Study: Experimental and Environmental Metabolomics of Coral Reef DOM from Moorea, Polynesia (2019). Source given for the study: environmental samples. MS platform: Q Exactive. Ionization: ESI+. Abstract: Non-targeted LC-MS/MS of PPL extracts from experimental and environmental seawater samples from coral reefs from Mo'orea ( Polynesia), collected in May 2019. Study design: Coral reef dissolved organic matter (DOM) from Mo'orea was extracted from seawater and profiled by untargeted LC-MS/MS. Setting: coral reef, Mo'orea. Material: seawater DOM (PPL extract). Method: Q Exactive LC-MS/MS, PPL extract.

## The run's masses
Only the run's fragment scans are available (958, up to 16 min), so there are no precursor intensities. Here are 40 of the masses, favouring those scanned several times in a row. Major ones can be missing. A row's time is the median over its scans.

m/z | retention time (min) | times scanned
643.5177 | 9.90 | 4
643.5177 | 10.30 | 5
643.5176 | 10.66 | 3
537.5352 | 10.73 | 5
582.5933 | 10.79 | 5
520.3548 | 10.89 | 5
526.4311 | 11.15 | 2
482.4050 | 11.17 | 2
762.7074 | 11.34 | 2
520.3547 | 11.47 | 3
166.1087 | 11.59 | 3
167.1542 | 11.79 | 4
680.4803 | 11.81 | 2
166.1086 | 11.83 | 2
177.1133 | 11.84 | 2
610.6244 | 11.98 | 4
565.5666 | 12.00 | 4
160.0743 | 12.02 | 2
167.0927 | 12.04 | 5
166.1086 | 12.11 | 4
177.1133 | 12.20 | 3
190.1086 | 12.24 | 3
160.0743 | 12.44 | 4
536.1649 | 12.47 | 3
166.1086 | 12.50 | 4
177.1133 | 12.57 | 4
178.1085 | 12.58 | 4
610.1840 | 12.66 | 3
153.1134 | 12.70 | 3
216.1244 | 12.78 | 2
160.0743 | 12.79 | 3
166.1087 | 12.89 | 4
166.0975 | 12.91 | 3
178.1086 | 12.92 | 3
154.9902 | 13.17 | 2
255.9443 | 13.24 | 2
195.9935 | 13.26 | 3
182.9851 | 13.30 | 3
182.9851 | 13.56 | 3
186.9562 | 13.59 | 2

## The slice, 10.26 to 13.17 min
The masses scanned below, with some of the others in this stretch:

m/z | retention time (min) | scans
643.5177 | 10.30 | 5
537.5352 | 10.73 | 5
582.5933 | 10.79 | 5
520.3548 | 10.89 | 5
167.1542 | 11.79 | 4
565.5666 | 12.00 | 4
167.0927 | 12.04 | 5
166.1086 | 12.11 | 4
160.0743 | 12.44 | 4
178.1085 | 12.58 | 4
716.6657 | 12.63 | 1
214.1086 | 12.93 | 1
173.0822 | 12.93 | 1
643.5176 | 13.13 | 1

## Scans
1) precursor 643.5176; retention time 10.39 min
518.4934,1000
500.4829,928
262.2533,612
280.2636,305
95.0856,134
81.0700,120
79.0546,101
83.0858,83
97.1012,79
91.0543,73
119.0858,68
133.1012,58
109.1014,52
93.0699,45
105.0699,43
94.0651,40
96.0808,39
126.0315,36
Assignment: C36H72N2O5P+; most likely C36H71N2O5P as [M+H]+. No structure assigned.
Candidates for C36H71N2O5P [M+H]+, with the chance of each:
CCCCCCCCCC=CCCC=CC(O)C(COP(=O)(O)CCN)NC(=O)CCCCCCCCCCCCCCC (55%)
other (45%)
Peak formulas, by exact mass:
518.4934 = C34H64NO2+ (loss of C2H8NO3P)
500.4829 = C34H62NO+
280.2636 = C18H34NO+
262.2533 = C18H32N+
133.1012 = C10H13+
119.0858 = C9H11+
109.1014 = C8H13+
105.0699 = C8H9+
97.1012 = C7H13+
95.0856 = C7H11+
94.0651 = C6H8N+
93.0699 = C7H9+
91.0543 = C7H7+
83.0858 = C6H11+
81.0700 = C6H9+
79.0546 = C6H7+

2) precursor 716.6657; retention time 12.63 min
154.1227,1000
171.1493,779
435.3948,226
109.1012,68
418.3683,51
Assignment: Formula only (level 4): C45H85N3O3, [M+H]+.
Peak formulas, by exact mass:
435.3948 = C27H51N2O2+
418.3683 = C27H48NO2+
171.1493 = C9H19N2O+
154.1227 = C9H16NO+
109.1012 = C8H13+

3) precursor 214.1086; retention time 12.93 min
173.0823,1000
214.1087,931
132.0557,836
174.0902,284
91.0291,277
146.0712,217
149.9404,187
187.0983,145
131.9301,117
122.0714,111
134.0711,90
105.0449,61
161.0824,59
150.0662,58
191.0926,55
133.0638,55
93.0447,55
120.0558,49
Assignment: The ion is C11H12N5+.
Peak formulas, by exact mass:
214.1087 = C11H12N5+ (precursor)
187.0983 = C10H11N4+ (loss of HCN)
174.0902 = C9H10N4+•
173.0823 = C9H9N4+ (loss of C2H3N)
161.0824 = C8H9N4+ (loss of C3H3N)
146.0712 = C8H8N3+ (loss of C3H4N2)
134.0711 = C7H8N3+ (loss of C4H4N2)
132.0557 = C7H6N3+ (loss of C4H6N2)
122.0714 = C6H8N3+ (loss of C5H4N2)
120.0558 = C6H6N3+ (loss of C5H6N2)
105.0449 = C6H5N2+ (loss of C5H7N3)
93.0447 = C5H5N2+ (loss of C6H7N3)
91.0291 = C5H3N2+ (loss of C6H9N3)

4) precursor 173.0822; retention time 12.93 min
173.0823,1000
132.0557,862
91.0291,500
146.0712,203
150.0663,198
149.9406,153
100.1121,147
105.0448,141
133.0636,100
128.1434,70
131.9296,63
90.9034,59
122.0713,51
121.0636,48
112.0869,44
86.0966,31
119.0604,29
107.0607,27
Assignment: The ion is C9H9N4+.
Peak formulas, by exact mass:
173.0823 = C9H9N4+ (precursor)
146.0712 = C8H8N3+ (loss of HCN)
133.0636 = C7H7N3+•
132.0557 = C7H6N3+ (loss of C2H3N)
105.0448 = C6H5N2+ (loss of C3H4N2)
91.0291 = C5H3N2+ (loss of C4H6N2)

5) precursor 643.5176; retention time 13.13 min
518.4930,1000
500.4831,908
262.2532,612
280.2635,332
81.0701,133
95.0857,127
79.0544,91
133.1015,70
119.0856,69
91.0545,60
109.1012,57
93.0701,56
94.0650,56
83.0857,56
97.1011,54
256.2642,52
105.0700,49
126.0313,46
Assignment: C36H72N2O5P+; most likely C36H71N2O5P as [M+H]+. No structure assigned.
Candidates for C36H71N2O5P [M+H]+, with the chance of each:
CCCCCCCCCC=CCCC=CC(O)C(COP(=O)(O)CCN)NC(=O)CCCCCCCCCCCCCCC (34%)
other (66%)
Peak formulas, by exact mass:
518.4930 = C34H64NO2+ (loss of C2H8NO3P)
500.4831 = C34H62NO+
280.2635 = C18H34NO+
262.2532 = C18H32N+
256.2642 = C16H34NO+
133.1015 = C10H13+
126.0313 = C2H9NO3P+
119.0856 = C9H11+
109.1012 = C8H13+
105.0700 = C8H9+
97.1011 = C7H13+
95.0857 = C7H11+
94.0650 = C6H8N+
93.0701 = C7H9+
91.0545 = C7H7+
83.0857 = C6H11+
81.0701 = C6H9+
79.0544 = C6H7+

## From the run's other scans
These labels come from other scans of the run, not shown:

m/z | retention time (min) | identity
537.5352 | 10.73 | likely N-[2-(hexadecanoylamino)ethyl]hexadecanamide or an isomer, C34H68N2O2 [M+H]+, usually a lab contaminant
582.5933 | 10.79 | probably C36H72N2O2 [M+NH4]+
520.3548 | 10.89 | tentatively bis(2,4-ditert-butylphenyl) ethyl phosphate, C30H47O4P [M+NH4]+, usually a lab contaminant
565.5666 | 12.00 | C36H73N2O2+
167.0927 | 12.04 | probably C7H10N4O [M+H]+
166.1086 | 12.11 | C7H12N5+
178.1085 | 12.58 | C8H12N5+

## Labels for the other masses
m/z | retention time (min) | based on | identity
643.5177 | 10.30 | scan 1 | probably C36H71N2O5P [M+H]+
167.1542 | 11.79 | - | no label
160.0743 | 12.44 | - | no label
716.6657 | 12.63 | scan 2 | probably C45H85N3O3 [M+H]+
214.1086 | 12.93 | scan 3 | C11H12N5+
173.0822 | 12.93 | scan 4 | C9H9N4+
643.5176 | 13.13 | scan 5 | probably C36H71N2O5P [M+H]+